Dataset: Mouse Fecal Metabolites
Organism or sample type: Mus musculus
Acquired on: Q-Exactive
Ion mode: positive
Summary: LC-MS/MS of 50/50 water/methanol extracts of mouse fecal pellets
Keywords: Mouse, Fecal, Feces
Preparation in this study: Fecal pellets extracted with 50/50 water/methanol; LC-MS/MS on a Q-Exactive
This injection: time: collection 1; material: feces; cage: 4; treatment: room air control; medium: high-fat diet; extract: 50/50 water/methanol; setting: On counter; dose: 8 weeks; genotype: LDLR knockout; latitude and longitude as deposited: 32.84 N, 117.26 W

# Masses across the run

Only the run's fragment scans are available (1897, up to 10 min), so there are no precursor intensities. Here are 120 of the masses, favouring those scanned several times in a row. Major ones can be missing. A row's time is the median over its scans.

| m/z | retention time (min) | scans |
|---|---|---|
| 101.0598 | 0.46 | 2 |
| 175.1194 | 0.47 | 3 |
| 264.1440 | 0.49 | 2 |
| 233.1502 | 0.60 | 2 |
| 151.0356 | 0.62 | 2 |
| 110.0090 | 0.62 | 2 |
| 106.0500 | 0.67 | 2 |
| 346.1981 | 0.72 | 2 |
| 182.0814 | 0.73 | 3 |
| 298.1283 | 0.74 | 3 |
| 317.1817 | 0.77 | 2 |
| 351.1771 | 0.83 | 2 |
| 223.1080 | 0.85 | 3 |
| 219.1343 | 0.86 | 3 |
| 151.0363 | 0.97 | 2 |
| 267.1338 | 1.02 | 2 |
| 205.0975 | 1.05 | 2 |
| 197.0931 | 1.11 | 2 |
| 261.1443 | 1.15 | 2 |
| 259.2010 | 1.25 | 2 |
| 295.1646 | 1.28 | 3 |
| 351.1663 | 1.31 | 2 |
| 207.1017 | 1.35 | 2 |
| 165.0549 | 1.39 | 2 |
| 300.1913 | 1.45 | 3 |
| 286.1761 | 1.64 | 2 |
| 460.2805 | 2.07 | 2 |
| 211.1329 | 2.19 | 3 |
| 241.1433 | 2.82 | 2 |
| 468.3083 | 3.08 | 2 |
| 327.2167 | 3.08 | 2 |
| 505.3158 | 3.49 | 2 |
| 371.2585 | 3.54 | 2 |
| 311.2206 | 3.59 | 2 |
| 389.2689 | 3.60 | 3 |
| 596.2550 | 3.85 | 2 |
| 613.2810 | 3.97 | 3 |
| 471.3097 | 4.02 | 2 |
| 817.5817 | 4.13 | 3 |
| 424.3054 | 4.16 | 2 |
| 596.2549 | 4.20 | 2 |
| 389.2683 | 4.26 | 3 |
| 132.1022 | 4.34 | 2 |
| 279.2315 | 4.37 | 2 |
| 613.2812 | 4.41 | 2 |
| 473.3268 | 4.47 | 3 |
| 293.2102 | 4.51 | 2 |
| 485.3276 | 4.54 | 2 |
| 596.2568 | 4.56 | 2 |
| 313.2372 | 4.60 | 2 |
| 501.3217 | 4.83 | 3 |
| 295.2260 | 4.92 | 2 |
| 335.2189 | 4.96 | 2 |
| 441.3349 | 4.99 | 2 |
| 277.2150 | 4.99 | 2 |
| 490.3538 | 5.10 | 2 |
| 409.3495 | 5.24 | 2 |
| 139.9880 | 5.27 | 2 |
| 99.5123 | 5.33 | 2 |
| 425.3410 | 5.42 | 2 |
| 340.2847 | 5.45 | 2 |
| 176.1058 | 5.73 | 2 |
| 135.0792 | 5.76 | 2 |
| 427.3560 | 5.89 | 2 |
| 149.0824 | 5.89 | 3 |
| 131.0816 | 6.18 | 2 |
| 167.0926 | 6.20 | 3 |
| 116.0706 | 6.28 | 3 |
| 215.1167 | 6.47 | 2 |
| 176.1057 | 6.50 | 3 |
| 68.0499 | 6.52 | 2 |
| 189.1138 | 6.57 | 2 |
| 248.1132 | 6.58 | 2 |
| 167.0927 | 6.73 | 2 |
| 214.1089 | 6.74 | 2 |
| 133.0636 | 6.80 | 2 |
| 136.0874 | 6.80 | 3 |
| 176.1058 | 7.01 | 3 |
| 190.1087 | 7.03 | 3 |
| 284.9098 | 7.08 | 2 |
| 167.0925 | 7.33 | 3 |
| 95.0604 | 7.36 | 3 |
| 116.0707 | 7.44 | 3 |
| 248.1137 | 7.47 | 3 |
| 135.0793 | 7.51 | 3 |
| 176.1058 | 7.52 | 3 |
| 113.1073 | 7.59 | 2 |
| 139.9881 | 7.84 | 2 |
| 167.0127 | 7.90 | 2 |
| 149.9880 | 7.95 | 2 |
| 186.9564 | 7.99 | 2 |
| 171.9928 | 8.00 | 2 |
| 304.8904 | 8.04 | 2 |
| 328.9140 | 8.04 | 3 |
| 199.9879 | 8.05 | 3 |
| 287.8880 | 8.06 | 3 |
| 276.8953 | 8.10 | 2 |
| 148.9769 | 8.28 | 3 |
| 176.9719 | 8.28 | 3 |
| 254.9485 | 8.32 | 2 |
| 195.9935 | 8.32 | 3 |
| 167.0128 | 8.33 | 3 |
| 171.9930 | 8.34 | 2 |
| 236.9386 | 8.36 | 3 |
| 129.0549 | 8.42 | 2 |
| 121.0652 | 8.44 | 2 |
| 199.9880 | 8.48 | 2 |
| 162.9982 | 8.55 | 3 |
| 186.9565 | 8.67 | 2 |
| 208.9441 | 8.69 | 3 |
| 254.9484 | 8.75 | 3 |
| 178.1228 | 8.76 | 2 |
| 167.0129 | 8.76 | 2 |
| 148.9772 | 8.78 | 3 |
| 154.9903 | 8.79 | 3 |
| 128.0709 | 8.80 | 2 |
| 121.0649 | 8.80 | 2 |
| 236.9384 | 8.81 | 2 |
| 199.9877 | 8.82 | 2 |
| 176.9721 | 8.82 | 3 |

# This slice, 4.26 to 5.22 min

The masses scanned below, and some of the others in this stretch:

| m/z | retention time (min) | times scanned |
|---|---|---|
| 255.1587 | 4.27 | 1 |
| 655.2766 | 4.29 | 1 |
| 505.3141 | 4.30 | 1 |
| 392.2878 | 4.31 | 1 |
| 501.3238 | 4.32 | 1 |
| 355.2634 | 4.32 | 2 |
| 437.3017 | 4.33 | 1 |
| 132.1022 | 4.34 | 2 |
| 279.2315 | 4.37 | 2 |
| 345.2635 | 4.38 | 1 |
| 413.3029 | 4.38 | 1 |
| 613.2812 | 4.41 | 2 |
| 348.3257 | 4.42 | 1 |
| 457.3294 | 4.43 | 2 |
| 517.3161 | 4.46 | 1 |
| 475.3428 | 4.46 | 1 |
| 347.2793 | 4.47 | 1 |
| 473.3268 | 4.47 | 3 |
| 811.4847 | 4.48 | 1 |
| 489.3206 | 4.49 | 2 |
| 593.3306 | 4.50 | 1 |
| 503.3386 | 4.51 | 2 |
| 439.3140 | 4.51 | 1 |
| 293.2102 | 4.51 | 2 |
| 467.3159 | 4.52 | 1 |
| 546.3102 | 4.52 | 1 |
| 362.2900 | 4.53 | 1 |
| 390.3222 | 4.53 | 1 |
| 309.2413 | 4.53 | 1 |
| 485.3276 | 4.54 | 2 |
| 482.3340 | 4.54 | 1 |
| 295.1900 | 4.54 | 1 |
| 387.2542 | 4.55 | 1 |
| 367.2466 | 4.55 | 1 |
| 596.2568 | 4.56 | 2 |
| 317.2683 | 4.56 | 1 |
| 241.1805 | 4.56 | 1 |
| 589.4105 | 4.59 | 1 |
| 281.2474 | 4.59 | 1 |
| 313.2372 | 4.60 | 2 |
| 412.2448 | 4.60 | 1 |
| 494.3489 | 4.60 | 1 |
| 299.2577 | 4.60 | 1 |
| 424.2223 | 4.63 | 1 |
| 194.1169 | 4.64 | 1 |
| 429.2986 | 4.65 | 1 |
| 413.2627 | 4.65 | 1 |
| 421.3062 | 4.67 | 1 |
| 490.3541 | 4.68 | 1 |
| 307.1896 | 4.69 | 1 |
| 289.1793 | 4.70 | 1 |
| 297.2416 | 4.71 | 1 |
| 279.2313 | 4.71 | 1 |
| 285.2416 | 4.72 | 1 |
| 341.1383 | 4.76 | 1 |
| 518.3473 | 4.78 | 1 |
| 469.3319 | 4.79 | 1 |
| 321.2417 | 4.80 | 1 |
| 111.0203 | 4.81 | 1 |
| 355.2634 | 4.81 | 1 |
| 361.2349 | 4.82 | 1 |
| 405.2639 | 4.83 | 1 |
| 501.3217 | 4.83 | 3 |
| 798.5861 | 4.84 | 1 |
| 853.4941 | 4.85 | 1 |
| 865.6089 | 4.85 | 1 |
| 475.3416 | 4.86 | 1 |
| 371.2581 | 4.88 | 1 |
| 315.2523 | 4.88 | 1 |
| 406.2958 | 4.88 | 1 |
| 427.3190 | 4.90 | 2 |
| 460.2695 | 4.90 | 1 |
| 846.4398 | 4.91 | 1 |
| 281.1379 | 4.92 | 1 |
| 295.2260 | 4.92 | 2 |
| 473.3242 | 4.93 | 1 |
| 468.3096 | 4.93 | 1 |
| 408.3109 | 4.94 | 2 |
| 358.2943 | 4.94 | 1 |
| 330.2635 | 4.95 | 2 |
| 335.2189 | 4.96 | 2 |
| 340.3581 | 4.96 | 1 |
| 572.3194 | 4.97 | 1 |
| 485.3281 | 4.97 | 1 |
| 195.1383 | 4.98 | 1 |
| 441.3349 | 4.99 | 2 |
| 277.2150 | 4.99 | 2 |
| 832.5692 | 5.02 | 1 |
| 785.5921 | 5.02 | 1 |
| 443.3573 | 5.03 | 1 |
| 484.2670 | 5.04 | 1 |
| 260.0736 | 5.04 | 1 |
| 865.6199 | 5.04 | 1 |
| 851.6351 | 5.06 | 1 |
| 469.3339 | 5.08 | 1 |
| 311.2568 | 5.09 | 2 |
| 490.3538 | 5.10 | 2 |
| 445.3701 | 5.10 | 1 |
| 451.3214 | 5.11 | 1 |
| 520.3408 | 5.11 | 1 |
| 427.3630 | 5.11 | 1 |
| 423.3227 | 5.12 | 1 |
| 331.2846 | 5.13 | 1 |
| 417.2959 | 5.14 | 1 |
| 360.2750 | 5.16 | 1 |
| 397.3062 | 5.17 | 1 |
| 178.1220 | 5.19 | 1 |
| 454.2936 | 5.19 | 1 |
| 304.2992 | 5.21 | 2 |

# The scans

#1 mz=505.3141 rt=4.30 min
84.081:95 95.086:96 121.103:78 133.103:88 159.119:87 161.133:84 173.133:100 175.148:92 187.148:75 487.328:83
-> Low-mass fragments fit 173.133 C13H17+, 161.133 C12H17+, 95.086 C7H11+, 84.081 C5H10N+. Commonly read as 84.081 (lysine or pipecolate immonium), though other structures fit.

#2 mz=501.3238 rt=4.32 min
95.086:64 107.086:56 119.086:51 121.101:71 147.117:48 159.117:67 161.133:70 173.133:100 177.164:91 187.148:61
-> Composition C30H45O6+; not identified further. (p = 1.00).
Fragment ions: m/z 95.086 C7H11+ | m/z 107.086 C8H11+ | m/z 119.086 C9H11+ | m/z 147.117 C11H15+ | m/z 159.117 C12H15+ | m/z 161.133 C12H17+ | m/z 173.133 C13H17+ | m/z 177.164 C13H21+ | m/z 187.148 C14H19+

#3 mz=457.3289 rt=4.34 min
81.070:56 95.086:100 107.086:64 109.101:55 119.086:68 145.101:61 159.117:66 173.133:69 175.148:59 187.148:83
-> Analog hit: Asiatic Acid | CC1CCC2(C(=O)O)CCC3(C)C(=CCC4C5(C)CC(O)C(O)C(C)(CO)C5CCC43C)C2C1C | [M+H-H2O]+ | delta -14.0157 | -CH2. Ion formula C29H45O4+. The scaffold is a hypothesis.
Fragment ions: m/z 81.070 C6H9+ | m/z 95.086 C7H11+ | m/z 107.086 C8H11+ | m/z 109.101 C8H13+ | m/z 119.086 C9H11+ | m/z 145.101 C11H13+ | m/z 159.117 C12H15+ | m/z 173.133 C13H17+ | m/z 175.148 C13H19+ | m/z 187.148 C14H19+

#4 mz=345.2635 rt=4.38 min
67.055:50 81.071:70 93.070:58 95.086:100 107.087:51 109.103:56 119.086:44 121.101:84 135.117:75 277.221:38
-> Ion C19H37O5+, likely [M+H]+ of C19H36O5; structure open. (p = 0.97). Class: Fatty Acyls.
Fragment ions: m/z 67.055 C5H7+ | m/z 81.071 C6H9+ | m/z 93.070 C7H9+ | m/z 95.086 C7H11+ | m/z 107.087 C8H11+ | m/z 109.103 C8H13+ | m/z 119.086 C9H11+ | m/z 135.117 C10H15+

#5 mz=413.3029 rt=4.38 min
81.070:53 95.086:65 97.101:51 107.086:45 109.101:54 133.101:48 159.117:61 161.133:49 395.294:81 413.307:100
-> Level 3: related to the [M+H-H2O]+ ion of 9-acetyl-17-hydroxy-10,14-dimethyl-20-oxahexacyclo[11.9.0.0<2,10>.0<4,9>.0<14, 19>.0<19,21>]docosane, CC(=O)C12CCCCC1CC1C3CC4OC45CC(O)CCC5(C)C3CCC12C, with +C2H4O (+44.0262 Da). Ion formula C27H41O3+. The scaffold is a hypothesis.
Fragment ions: m/z 81.070 C6H9+ | m/z 95.086 C7H11+ | m/z 107.086 C8H11+ | m/z 109.101 C8H13+ | m/z 133.101 C10H13+ | m/z 159.117 C12H15+ | m/z 161.133 C12H17+ | m/z 395.294 C27H39O2+ | m/z 413.307 C27H41O3+ precursor

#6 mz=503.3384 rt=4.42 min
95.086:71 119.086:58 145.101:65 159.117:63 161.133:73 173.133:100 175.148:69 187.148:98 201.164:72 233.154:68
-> C30H46O6, [M+H]+: ilexgeninA or an isomer (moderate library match). CC1CCC2(C(=O)O)CCC3(C)C(=CCC4C5(C)CCC(O)C(C)(C(=O)O)C5CCC43C)C2C1(C)O. Compound class: Lipids and lipid-like molecules > Prenol lipids.
Fragment ions: m/z 95.086 C7H11+ | m/z 119.086 C9H11+ | m/z 145.101 C11H13+ | m/z 159.117 C12H15+ | m/z 161.133 C12H17+ | m/z 173.133 C13H17+ | m/z 175.148 C13H19+ | m/z 187.148 C14H19+ | m/z 201.164 C15H21+

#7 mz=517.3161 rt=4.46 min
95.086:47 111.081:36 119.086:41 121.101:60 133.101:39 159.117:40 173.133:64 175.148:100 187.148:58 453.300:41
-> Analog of ilexgeninA (CC1CCC2(C(=O)O)CCC3(C)C(=CCC4C5(C)CCC(O)C(C)(C(=O)O)C5CCC43C)C2C1(C)O); mass difference +13.9793, +O -H2. Formula C30H44O7, [M+H]+. Likely change: CH2 oxidized to a carbonyl. Treat the relationship as a lead only.
Fragment ions: m/z 95.086 C7H11+ | m/z 119.086 C9H11+ | m/z 133.101 C10H13+ | m/z 159.117 C12H15+ | m/z 173.133 C13H17+ | m/z 175.148 C13H19+ | m/z 187.148 C14H19+ | m/z 453.300 C29H41O4+

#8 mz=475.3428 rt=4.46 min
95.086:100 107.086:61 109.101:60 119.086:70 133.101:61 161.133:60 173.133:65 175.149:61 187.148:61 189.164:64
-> Ion C29H47O5+, likely [M+H]+ of C29H46O5; structure open. (p = 0.74).
Fragment ions: m/z 95.086 C7H11+ | m/z 107.086 C8H11+ | m/z 109.101 C8H13+ | m/z 119.086 C9H11+ | m/z 133.101 C10H13+ | m/z 161.133 C12H17+ | m/z 173.133 C13H17+ | m/z 175.149 C13H19+ | m/z 187.148 C14H19+ | m/z 189.164 C14H21+

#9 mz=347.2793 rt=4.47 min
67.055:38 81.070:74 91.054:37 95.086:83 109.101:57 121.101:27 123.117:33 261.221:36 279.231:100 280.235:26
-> Ion C19H39O5+, likely [M+H]+ of C19H38O5; structure open. (p = 0.98). Class: Fatty Acyls.
Chance of each structure for C19H38O5 [M+H]+: 4% methyl 9,10,18-trihydroxyoctadecanoate, COC(=O)CCCCCCCC(O)C(O)CCCCCCCCO | 4% 9,18-dihydroxy-10-methoxyoctadecanoic acid, COC(CCCCCCCCO)C(O)CCCCCCCC(=O)O | 4% 10,18-dihydroxy-9-methoxyoctadecanoic acid, COC(CCCCCCCC(=O)O)C(O)CCCCCCCCO | 88% not listed
Fragment ions: m/z 67.055 C5H7+ | m/z 81.070 C6H9+ | m/z 91.054 C7H7+ | m/z 95.086 C7H11+ | m/z 109.101 C8H13+ | m/z 123.117 C9H15+ | m/z 261.221 C18H29O+ | m/z 279.231 C18H31O2+

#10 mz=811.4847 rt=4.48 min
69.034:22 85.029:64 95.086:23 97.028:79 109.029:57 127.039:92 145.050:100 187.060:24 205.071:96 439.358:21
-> Ion C43H71O14+, likely [M+H]+ of C43H70O14; structure open. (p = 0.99). Class: Prenol lipids.
Fragment ions: m/z 69.034 C4H5O+ | m/z 85.029 C4H5O2+ | m/z 95.086 C7H11+ | m/z 97.028 C5H5O2+ | m/z 109.029 C6H5O2+ | m/z 127.039 C6H7O3+ | m/z 145.050 C6H9O4+ | m/z 187.060 C8H11O5+ | m/z 205.071 C8H13O6+ | m/z 439.358 C30H47O2+

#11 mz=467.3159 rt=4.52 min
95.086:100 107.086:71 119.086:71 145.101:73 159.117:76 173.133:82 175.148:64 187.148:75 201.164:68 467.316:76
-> Comes out with scan 6, and the two masses fit one molecule, C30H46O6, as [M+H]+ there and [M+H-2H2O]+ here. So this ion is probably C30H43O4+.
Fragment ions: m/z 95.086 C7H11+ | m/z 107.086 C8H11+ | m/z 119.086 C9H11+ | m/z 145.101 C11H13+ | m/z 159.117 C12H15+ | m/z 173.133 C13H17+ | m/z 175.148 C13H19+ | m/z 187.148 C14H19+ | m/z 201.164 C15H21+ | m/z 467.316 C30H43O4+ precursor

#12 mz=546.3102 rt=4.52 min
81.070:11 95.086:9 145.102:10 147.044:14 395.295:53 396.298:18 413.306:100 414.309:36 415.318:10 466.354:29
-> Composition C27H48NO8S+; not identified further. (p = 0.97). Class: Steroids and steroid derivatives.
Fragment ions: m/z 81.070 C6H9+ | m/z 95.086 C7H11+ | m/z 145.102 C11H13+ | m/z 147.044 C9H7O2+ | m/z 395.295 C24H43O2S+ | m/z 413.306 C24H45O3S+ | m/z 466.354 C27H48NO5+

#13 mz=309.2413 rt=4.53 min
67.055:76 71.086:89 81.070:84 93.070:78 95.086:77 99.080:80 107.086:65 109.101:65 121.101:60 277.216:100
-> Composition C19H33O3+; not identified further. (p = 1.00).
Fragment ions: m/z 67.055 C5H7+ | m/z 71.086 C5H11+ | m/z 81.070 C6H9+ | m/z 93.070 C7H9+ | m/z 95.086 C7H11+ | m/z 99.080 C6H11O+ | m/z 107.086 C8H11+ | m/z 109.101 C8H13+ | m/z 277.216 C18H29O2+

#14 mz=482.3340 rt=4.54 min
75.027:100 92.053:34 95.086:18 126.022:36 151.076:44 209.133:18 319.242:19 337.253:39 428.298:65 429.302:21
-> Ion C27H48NO4S+, likely [M+H]+ of C27H47NO4S; structure open. (p = 0.94). Class: Steroids and steroid derivatives.
Chance of each structure for C27H47NO4S [M+H]+: 45% CSCCNC(=O)CCC(C)C1CCC2C3C(O)CC4CC(O)CCC4(C)C3CC(O)C12C | 14% CSCCNC(=O)CCC(C)C1CCC2C3C(O)C(O)C4CC(O)CCC4(C)C3CCC12C | 3% CSCCNC(=O)CCC(C)C1C(O)CC2C3C(O)CC4CC(O)CCC4(C)C3CCC21C (in silico) | 38% not listed
Fragment ions: m/z 75.027 C3H7S+ | m/z 92.053 C3H10NS+ | m/z 95.086 C7H11+ | m/z 126.022 C2H8NO3S+ | m/z 151.076 C9H11O2+ | m/z 209.133 C16H17+ | m/z 319.242 C24H31+ | m/z 337.253 C24H33O+ | m/z 428.298 C27H42NOS+

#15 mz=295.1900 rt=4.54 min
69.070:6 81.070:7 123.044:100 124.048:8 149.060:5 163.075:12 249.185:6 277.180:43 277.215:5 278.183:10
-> Ion C17H27O4+, likely [M+H]+ of C17H26O4; structure open. (p = 0.99).
Chance of each structure for C17H26O4 [M+H]+: 20% O=C(O)CCCCCCCCCCc1cc(O)cc(O)c1 (in silico) | 4% 11-(3,4-dihydroxyphenyl)undecanoic acid, O=C(O)CCCCCCCCCCc1ccc(O)c(O)c1 | 76% not listed
Fragment ions: m/z 69.070 C5H9+ | m/z 81.070 C6H9+ | m/z 123.044 C7H7O2+ | m/z 149.060 C9H9O2+ | m/z 163.075 C10H11O2+ | m/z 249.185 C16H25O2+ | m/z 277.180 C17H25O3+

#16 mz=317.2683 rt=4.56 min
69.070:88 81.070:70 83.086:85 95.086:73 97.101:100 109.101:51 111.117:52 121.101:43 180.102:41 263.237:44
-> Ion C18H37O4+, likely [M+H]+ of C18H36O4; structure open. (p = 0.97). Class: Fatty Acyls.
Fragment ions: m/z 69.070 C5H9+ | m/z 81.070 C6H9+ | m/z 83.086 C6H11+ | m/z 95.086 C7H11+ | m/z 97.101 C7H13+ | m/z 109.101 C8H13+ | m/z 111.117 C8H15+ | m/z 263.237 C18H31O+

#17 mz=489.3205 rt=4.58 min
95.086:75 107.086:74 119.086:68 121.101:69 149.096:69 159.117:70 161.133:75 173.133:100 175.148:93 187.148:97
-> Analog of Bridgesigenin A (CC1(CO)CC2C3=CCC4C5(C)CCC(O)C(C)(C)C5CCC4(C)C3(C)C3CC2(CC1O)C(=O)O3); mass difference +1.9793, +O -CH2. Formula C29H44O6, [M+H]+. The formula is firmer than the structure.
Fragment ions: m/z 107.086 C8H11+ | m/z 119.086 C9H11+ | m/z 149.096 C10H13O+ | m/z 159.117 C12H15+ | m/z 161.133 C12H17+ | m/z 173.133 C13H17+ | m/z 175.148 C13H19+ | m/z 187.148 C14H19+

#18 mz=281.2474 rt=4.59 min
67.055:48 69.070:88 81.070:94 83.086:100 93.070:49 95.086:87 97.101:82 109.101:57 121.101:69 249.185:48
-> Appears at about the same time as scan 16, and the two masses fit one molecule, C18H36O4, as [M+H]+ there and [M+H-2H2O]+ here. So this ion is probably C18H33O2+.
Fragment ions: m/z 67.055 C5H7+ | m/z 69.070 C5H9+ | m/z 81.070 C6H9+ | m/z 83.086 C6H11+ | m/z 93.070 C7H9+ | m/z 95.086 C7H11+ | m/z 97.101 C7H13+ | m/z 109.101 C8H13+

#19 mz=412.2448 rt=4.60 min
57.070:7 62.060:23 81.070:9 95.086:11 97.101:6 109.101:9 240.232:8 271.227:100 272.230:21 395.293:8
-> LPE 13:0, C18H38NO7P, [M+H]+; lysophosphatidylethanolamine by its class-specific fragments. Branching and the place of the chain on the backbone are not determined.
Fragment ions: m/z 57.070 C4H9+ | m/z 62.060 C2H8NO+ | m/z 81.070 C6H9+ | m/z 95.086 C7H11+ | m/z 97.101 C7H13+ | m/z 109.101 C8H13+ | m/z 240.232 C15H30NO+ | m/z 271.227 C16H31O3+

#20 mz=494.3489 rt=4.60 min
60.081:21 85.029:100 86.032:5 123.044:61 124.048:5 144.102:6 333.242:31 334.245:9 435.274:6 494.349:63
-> Fragments are those of a acylcarnitine. Mass fits CAR 21:4;O2, C28H47NO6, as [M+H]+.
Fragment ions: m/z 60.081 C3H10N+ | m/z 85.029 C4H5O2+ | m/z 123.044 C7H7O2+ | m/z 144.102 C7H14NO2+ | m/z 333.242 C21H33O3+ | m/z 435.274 C25H39O6+ | m/z 494.349 C28H48NO6+ precursor

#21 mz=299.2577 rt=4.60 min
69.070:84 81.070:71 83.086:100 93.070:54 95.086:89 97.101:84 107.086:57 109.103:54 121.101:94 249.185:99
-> Composition C18H35O3+; not identified further. (p = 0.99).
Fragment ions: m/z 69.070 C5H9+ | m/z 81.070 C6H9+ | m/z 83.086 C6H11+ | m/z 93.070 C7H9+ | m/z 95.086 C7H11+ | m/z 97.101 C7H13+ | m/z 107.086 C8H11+ | m/z 109.103 C8H13+

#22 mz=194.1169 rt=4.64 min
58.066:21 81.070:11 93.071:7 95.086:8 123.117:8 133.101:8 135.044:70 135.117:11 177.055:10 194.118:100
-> Composition C11H16NO2+; not identified further. (p = 1.00).
Fragment ions: m/z 58.066 C3H8N+ | m/z 81.070 C6H9+ | m/z 93.071 C7H9+ | m/z 95.086 C7H11+ | m/z 123.117 C9H15+ | m/z 133.101 C10H13+ | m/z 135.044 C8H7O2+ | m/z 135.117 C10H15+ | m/z 194.118 C11H16NO2+ precursor

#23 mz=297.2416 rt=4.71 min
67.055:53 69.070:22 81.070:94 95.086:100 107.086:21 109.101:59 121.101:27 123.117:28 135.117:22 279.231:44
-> A weak lead: FA 18:1;O2, C18H34O4, [M+H-H2O]+. (p = 0.55).
Fragment ions: m/z 67.055 C5H7+ | m/z 69.070 C5H9+ | m/z 81.070 C6H9+ | m/z 95.086 C7H11+ | m/z 107.086 C8H11+ | m/z 109.101 C8H13+ | m/z 123.117 C9H15+ | m/z 135.117 C10H15+ | m/z 279.231 C18H31O2+

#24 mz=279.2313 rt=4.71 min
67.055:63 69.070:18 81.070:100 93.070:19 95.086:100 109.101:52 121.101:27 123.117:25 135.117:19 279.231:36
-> Comes out with scan 23, and the two masses fit one molecule, C18H34O4, as [M+H-H2O]+ there and [M+H-2H2O]+ here. That would make the ion C18H31O2+.
Fragment ions: m/z 67.055 C5H7+ | m/z 69.070 C5H9+ | m/z 81.070 C6H9+ | m/z 93.070 C7H9+ | m/z 95.086 C7H11+ | m/z 109.101 C8H13+ | m/z 123.117 C9H15+ | m/z 135.117 C10H15+ | m/z 279.231 C18H31O2+ precursor

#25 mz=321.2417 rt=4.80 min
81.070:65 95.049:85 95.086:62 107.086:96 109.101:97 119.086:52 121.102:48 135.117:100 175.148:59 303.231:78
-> Ion C20H33O3+, likely [M+H]+ of C20H32O3; structure open. (p = 0.77).
Fragment ions: m/z 81.070 C6H9+ | m/z 95.049 C6H7O+ | m/z 95.086 C7H11+ | m/z 107.086 C8H11+ | m/z 109.101 C8H13+ | m/z 119.086 C9H11+ | m/z 135.117 C10H15+ | m/z 175.148 C13H19+ | m/z 303.231 C20H31O2+

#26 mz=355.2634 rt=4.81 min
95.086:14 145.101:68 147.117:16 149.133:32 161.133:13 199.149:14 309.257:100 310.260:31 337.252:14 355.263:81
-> Composition C24H35O2+; not identified further. (p = 1.00). Class: Steroids and steroid derivatives. Possibly formed in the source.
Fragment ions: m/z 95.086 C7H11+ | m/z 145.101 C11H13+ | m/z 147.117 C11H15+ | m/z 149.133 C11H17+ | m/z 161.133 C12H17+ | m/z 199.149 C15H19+ | m/z 309.257 C23H33+ | m/z 337.252 C24H33O+ | m/z 355.263 C24H35O2+ precursor

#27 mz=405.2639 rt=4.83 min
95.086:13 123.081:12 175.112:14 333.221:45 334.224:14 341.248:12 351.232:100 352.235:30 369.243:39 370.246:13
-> Ion C24H37O5+, likely [M+H]+ of C24H36O5; structure open. (p = 0.93). Class: Steroids and steroid derivatives.
Chance of each structure for C24H36O5 [M+H]+: 7% 6,7-diketolithocholic acid, CC(CCC(=O)O)C1CCC2C3C(=O)C(=O)C4CC(O)CCC4(C)C3CCC12C | 4% 2beta,3beta-Dihydroxy-6-oxo-5alpha-chol-7-en-24-oic acid, CC(CCC(=O)O)C1CCC2C3=CC(=O)C4CC(O)C(O)CC4(C)C3CCC21C | 89% not listed
Fragment ions: m/z 95.086 C7H11+ | m/z 123.081 C8H11O+ | m/z 175.112 C12H15O+ | m/z 333.221 C24H29O+ | m/z 341.248 C23H33O2+ | m/z 351.232 C24H31O2+ | m/z 369.243 C24H33O3+

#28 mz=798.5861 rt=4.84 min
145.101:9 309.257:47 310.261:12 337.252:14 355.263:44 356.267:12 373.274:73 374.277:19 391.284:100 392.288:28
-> Composition C48H80NO8+; not identified further. This ion alone may not settle the call. (p = 0.91).
Fragment ions: m/z 145.101 C11H13+ | m/z 309.257 C23H33+ | m/z 337.252 C24H33O+ | m/z 355.263 C24H35O2+ | m/z 373.274 C24H37O3+ | m/z 391.284 C24H39O4+

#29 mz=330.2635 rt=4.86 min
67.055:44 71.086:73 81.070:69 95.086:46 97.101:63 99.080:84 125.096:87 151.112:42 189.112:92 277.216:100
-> Ion C18H36NO4+, likely [M+NH4]+ of C18H32O4; structure open. (p = 0.97). Class: Fatty Acyls.
Fragment ions: m/z 67.055 C5H7+ | m/z 71.086 C5H11+ | m/z 81.070 C6H9+ | m/z 95.086 C7H11+ | m/z 97.101 C7H13+ | m/z 99.080 C6H11O+ | m/z 125.096 C8H13O+ | m/z 151.112 C10H15O+ | m/z 189.112 C9H17O4+ | m/z 277.216 C18H29O2+

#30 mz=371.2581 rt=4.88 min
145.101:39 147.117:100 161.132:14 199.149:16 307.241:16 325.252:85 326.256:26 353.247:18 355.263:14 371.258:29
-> Composition C24H35O3+; not identified further. (p = 1.00). Class: Steroids and steroid derivatives.
Fragment ions: m/z 145.101 C11H13+ | m/z 147.117 C11H15+ | m/z 161.132 C12H17+ | m/z 199.149 C15H19+ | m/z 307.241 C23H31+ | m/z 325.252 C23H33O+ | m/z 353.247 C24H33O2+ | m/z 371.258 C24H35O3+ precursor

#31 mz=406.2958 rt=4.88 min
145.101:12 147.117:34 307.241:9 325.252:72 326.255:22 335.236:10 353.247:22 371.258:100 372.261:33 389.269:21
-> Ion C24H40NO4+, likely [M+NH4]+ of C24H36O4; structure open. (p = 0.98). Class: Steroids and steroid derivatives.
Chance of each structure for C24H36O4 [M+NH4]+: 45% 3,12-Diketocholanic acid, CC(CCC(=O)O)C1CCC2C3CCC4CC(=O)CCC4(C)C3CC(=O)C12C | 7% 3,7-Diketocholanic acid, CC(CCC(=O)O)C1CCC2C3C(=O)CC4CC(=O)CCC4(C)C3CCC12C | 48% not listed
Fragment ions: m/z 145.101 C11H13+ | m/z 147.117 C11H15+ | m/z 307.241 C23H31+ | m/z 325.252 C23H33O+ | m/z 335.236 C24H31O+ | m/z 353.247 C24H33O2+ | m/z 371.258 C24H35O3+ | m/z 389.269 C24H37O4+

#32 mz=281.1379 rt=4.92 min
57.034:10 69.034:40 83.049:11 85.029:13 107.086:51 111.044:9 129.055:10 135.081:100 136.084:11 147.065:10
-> Composition C15H21O5+; not identified further. (p = 1.00).
Chance of each structure for C15H22O6 [M+H-H2O]+: 27% Cc1ccc(C2OC(CO)C(O)C(C(O)CO)O2)cc1C | 9% Cc1ccc(C2OCC(O)C(C(O)C(O)CO)O2)cc1C | 7% Cc1ccc(C2OCC(O)C(C(O)C(O)CO)O2)c(C)c1 | 57% not listed
Fragment ions: m/z 57.034 C3H5O+ | m/z 69.034 C4H5O+ | m/z 83.049 C5H7O+ | m/z 85.029 C4H5O2+ | m/z 107.086 C8H11+ | m/z 111.044 C6H7O2+ | m/z 129.055 C6H9O3+ | m/z 135.081 C9H11O+ | m/z 147.065 C6H11O4+

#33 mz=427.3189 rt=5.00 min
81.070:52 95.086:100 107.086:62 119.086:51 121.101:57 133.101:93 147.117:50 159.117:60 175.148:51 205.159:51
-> Low-mass fragments fit 159.117 C12H15+, 147.117 C11H15+, 133.101 C10H13+, 119.086 C9H11+, 107.086 C8H11+, 95.086 C7H11+, 81.070 C6H9+. Candidate ion formulas, none certain: C23H43N2O5+ 0.08.

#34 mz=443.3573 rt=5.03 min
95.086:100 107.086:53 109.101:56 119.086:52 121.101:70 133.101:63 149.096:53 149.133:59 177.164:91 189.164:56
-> Ion formula probably C25H48NO5+. What was isolated is the M+1 isotope of that ion. (p = 0.80)

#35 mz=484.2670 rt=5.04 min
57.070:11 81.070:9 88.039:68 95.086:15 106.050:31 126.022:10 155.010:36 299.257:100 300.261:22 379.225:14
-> A weak lead: LPS 15:0, C21H42NO9P, [M+H]+. (p = 0.59).
Fragment ions: m/z 57.070 C4H9+ | m/z 81.070 C6H9+ | m/z 88.039 C3H6NO2+ | m/z 95.086 C7H11+ | m/z 106.050 C3H8NO3+ | m/z 155.010 C3H8O5P+ | m/z 299.257 C18H35O3+ | m/z 379.225 C18H36O6P+

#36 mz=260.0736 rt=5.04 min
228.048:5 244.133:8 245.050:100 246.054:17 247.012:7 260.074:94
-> Ion formula probably C14H14NO2S+. (p = 0.53).
Fragment ions: m/z 228.048 C13H10NOS+ | m/z 260.074 C14H14NO2S+ precursor

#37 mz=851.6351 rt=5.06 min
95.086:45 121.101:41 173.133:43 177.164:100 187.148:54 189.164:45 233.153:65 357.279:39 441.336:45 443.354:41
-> Low-mass fragments fit 173.133 C13H17+, 95.086 C7H11+.

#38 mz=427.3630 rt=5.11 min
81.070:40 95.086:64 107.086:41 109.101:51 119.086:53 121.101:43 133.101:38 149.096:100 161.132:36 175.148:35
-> Candidate ion formulas, none certain: C23H47N4O3+ 0.74. Top candidate: [M+H]+ of C23H46N4O3. Assuming C23H47N4O3+: assigned ions: 175.148 C13H19+, 161.132 C12H17+, 149.096 C10H13O+, 133.101 C10H13+, 119.086 C9H11+, 109.101 C8H13+, 107.086 C8H11+, 95.086 C7H11+, 81.070 C6H9+. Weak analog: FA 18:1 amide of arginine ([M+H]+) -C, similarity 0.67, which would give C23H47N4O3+.

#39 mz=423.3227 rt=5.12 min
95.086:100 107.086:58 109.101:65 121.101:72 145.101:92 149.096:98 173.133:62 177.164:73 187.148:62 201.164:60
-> Candidate ion formulas, none certain: C24H43N2O4+ 0.73. Top candidate: [M+H]+ of C24H42N2O4. Assuming C24H43N2O4+: assigned ions: 201.164 C15H21+, 187.148 C14H19+, 177.164 C13H21+, 173.133 C13H17+, 149.096 C10H13O+, 145.101 C11H13+, 109.101 C8H13+, 107.086 C8H11+, 95.086 C7H11+.

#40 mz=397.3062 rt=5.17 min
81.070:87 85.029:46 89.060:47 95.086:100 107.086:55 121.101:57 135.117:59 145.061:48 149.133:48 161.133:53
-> Low-mass fragments fit 161.133 C12H17+, 149.133 C11H17+, 135.117 C10H15+, 107.086 C8H11+, 95.086 C7H11+, 89.060 C4H9O2+, 85.029 C4H5O2+, 81.070 C6H9+. Commonly read as 89.060 (polyethylene glycol unit), though other structures fit.

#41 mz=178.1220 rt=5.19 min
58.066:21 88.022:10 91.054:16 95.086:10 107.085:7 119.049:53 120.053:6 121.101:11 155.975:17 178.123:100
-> Ion C11H16NO+, likely [M]+ of C11H16NO; structure open. (p = 0.84).
Chance of each structure for C11H16NO [M]+: 35% (2-formylphenyl)methyl-trimethylazanium, C[N+](C)(C)Cc1ccccc1C=O | 14% trimethyl(phenacyl)azanium, C[N+](C)(C)CC(=O)c1ccccc1 | 12% (3-formylphenyl)methyl-trimethylazanium, C[N+](C)(C)Cc1cccc(C=O)c1 | 10% (4-formylphenyl)methyl-trimethylazanium, C[N+](C)(C)Cc1ccc(C=O)cc1 | 29% not listed
Fragment ions: m/z 58.066 C3H8N+ | m/z 91.054 C7H7+ | m/z 95.086 C7H11+ | m/z 107.085 C8H11+ | m/z 119.049 C8H7O+ | m/z 178.123 C11H16NO+ precursor

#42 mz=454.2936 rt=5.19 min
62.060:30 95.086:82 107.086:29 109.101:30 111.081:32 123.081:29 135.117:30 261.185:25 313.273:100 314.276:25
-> Ion C26H41NNaO4+, likely [M+Na]+ of C26H41NO4; structure open. This ion alone may not settle the call. (p = 0.78).
Fragment ions: m/z 62.060 C2H8NO+ | m/z 95.086 C7H11+ | m/z 107.086 C8H11+ | m/z 109.101 C8H13+ | m/z 111.081 C7H11O+ | m/z 123.081 C8H11O+ | m/z 135.117 C10H15+ | m/z 313.273 C19H37O3+

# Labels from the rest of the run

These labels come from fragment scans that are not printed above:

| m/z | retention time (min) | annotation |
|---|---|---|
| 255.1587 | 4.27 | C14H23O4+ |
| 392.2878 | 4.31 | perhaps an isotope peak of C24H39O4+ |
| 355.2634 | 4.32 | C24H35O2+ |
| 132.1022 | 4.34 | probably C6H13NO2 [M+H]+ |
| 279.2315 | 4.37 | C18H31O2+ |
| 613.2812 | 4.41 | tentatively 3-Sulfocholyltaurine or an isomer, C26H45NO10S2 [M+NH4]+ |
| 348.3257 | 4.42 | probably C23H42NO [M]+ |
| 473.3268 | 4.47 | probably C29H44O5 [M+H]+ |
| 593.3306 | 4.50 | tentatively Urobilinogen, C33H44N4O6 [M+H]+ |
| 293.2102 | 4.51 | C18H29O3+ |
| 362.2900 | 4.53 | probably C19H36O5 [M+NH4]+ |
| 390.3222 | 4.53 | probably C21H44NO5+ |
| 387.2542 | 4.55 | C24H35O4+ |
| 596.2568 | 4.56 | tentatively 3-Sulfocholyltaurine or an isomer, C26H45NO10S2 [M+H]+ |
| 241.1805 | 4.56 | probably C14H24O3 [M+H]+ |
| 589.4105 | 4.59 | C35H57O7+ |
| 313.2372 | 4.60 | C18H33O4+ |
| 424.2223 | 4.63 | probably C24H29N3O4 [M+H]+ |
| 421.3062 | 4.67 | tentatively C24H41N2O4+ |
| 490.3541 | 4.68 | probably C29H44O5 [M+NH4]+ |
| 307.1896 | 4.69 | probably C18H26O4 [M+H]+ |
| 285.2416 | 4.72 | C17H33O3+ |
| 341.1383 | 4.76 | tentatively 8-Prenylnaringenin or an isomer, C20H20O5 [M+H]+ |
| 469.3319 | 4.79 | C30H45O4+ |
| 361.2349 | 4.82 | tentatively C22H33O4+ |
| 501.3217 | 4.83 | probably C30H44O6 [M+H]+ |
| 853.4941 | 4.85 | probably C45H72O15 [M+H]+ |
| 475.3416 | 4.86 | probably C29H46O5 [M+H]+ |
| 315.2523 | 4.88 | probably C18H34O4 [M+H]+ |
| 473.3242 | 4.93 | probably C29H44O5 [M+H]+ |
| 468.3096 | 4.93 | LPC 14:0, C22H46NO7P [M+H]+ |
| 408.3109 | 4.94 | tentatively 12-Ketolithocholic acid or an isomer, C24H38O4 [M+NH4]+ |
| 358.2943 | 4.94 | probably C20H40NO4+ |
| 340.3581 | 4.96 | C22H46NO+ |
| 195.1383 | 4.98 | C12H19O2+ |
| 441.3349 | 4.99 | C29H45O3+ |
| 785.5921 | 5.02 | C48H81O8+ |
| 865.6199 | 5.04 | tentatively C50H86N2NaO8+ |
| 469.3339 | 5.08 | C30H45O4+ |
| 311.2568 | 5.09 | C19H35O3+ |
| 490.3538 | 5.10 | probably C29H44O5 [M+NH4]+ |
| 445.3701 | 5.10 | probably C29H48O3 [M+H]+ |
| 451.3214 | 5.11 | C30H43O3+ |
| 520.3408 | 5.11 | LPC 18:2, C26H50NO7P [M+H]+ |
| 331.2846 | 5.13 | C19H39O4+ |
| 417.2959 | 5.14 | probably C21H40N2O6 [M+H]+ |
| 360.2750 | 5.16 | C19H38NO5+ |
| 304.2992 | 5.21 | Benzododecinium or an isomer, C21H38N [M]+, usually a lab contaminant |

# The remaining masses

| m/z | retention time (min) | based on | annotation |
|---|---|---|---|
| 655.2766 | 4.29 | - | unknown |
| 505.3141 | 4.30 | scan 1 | unknown |
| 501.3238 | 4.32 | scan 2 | C30H45O6+ |
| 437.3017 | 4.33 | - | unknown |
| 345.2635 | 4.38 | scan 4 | probably C19H36O5 [M+H]+ |
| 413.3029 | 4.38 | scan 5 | C27H41O3+ |
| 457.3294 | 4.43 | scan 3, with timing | probably [M+H-H2O]+ of the molecule that gives 475.3428 (C29H46O5) |
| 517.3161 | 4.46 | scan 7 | probably C30H44O7 [M+H]+ |
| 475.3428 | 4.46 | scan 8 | probably C29H46O5 [M+H]+ |
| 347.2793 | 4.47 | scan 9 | probably C19H38O5 [M+H]+ |
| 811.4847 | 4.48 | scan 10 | probably C43H70O14 [M+H]+ |
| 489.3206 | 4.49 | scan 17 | probably C29H44O6 [M+H]+ |
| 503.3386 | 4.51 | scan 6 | tentatively ilexgeninA or an isomer, C30H46O6 [M+H]+ |
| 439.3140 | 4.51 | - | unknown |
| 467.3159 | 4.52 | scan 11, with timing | probably [M+H-2H2O]+ of the molecule that gives 503.3386 (tentatively ilexgeninA or an isomer) |
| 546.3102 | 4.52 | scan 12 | C27H48NO8S+ |
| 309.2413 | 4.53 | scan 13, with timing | probably [M+H-2H2O]+ of the molecule that gives 362.2900 (C19H36O5) |
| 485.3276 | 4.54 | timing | probably [M+H-H2O]+ of the molecule that gives 503.3386 (tentatively ilexgeninA or an isomer) |
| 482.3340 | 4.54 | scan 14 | probably C27H47NO4S [M+H]+ |
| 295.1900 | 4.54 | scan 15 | probably C17H26O4 [M+H]+ |
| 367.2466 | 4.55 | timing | probably [M+Na]+ of the molecule that gives 362.2900 (C19H36O5) |
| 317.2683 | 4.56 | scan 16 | probably C18H36O4 [M+H]+ |
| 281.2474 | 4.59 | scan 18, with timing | probably [M+H-2H2O]+ of the molecule that gives 317.2683 (C18H36O4) |
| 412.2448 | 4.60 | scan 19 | LPE 13:0, C18H38NO7P [M+H]+ |
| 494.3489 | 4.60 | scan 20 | CAR 21:4;O2, C28H47NO6 [M+H]+ |
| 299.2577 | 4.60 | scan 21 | C18H35O3+ |
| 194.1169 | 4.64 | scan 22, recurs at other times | C11H16NO2+ (perhaps background, or a peak's tail) |
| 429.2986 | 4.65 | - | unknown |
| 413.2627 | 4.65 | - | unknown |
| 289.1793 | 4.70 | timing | probably [M+H-H2O]+ of the molecule that gives 307.1896 (C18H26O4) |
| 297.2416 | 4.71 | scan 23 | tentatively FA 18:1;O2, C18H34O4 [M+H-H2O]+ |
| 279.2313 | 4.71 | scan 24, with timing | probably [M+H-2H2O]+ of the molecule that gives 297.2416 (tentatively FA 18:1;O2) |
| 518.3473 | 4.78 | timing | probably [M+NH4]+ of the molecule that gives 501.3217 (C30H44O6) |
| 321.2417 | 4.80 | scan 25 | probably C20H32O3 [M+H]+ |
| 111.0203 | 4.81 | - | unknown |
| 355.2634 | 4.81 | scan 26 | C24H35O2+ |
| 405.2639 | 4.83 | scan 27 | probably C24H36O5 [M+H]+ |
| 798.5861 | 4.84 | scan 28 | probably C48H80NO8+ |
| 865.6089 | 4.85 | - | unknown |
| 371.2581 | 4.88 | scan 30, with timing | probably [M+H-H2O]+ of the molecule that gives 406.2958 (C24H36O4) |
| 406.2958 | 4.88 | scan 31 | probably C24H36O4 [M+NH4]+ |
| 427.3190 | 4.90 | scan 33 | unknown |
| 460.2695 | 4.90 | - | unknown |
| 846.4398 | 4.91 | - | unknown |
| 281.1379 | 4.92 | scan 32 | C15H21O5+ |
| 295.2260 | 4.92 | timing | probably [M+H-H2O]+ of the molecule that gives 330.2635 (C18H32O4) |
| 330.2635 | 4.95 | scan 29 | probably C18H32O4 [M+NH4]+ |
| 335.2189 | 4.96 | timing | probably [M+Na]+ of the molecule that gives 330.2635 (C18H32O4) |
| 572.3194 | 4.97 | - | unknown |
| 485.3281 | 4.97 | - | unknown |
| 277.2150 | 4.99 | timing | probably [M+H-2H2O]+ of the molecule that gives 330.2635 (C18H32O4) |
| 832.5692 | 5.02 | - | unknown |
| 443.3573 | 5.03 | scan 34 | perhaps an isotope peak of C25H48NO5+ |
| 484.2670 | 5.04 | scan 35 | tentatively LPS 15:0, C21H42NO9P [M+H]+ |
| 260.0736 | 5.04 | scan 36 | tentatively C14H14NO2S+ |
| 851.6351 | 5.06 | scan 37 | unknown |
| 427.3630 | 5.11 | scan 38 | unknown |
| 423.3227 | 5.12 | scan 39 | unknown |
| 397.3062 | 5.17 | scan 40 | unknown |
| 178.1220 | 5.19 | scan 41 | probably C11H16NO [M]+ |
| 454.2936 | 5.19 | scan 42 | probably C26H41NO4 [M+Na]+ |

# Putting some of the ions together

- At 4.46 min, 2 masses probably come from one molecule, C29H46O5: 475.3428 [M+H]+ and 457.3294 [M+H-H2O]+.
- At 4.51 min, 3 masses probably come from one molecule, tentatively ilexgeninA or an isomer (C30H46O6): 503.3386 [M+H]+, 485.3276 [M+H-H2O]+ and 467.3159 [M+H-2H2O]+.
- At 4.53 min, 3 masses probably come from one molecule, C19H36O5: 362.2900 [M+NH4]+, 367.2466 [M+Na]+ and 309.2413 [M+H-2H2O]+.
- At 4.56 min, 2 masses probably come from one molecule, C18H36O4: 317.2683 [M+H]+ and 281.2474 [M+H-2H2O]+.
- At 4.69 min, 2 masses probably come from one molecule, C18H26O4: 307.1896 [M+H]+ and 289.1793 [M+H-H2O]+.
- At 4.71 min, 2 masses probably come from one molecule, tentatively FA 18:1;O2 (C18H34O4): 297.2416 [M+H-H2O]+ and 279.2313 [M+H-2H2O]+.
- At 4.83 min, 2 masses probably come from one molecule, C30H44O6: 501.3217 [M+H]+ and 518.3473 [M+NH4]+.
- At 4.88 min, 2 masses probably come from one molecule, C24H36O4: 406.2958 [M+NH4]+ and 371.2581 [M+H-H2O]+.
- At 4.95 min, 4 masses probably come from one molecule, C18H32O4: 330.2635 [M+NH4]+, 335.2189 [M+Na]+, 295.2260 [M+H-H2O]+ and 277.2150 [M+H-2H2O]+.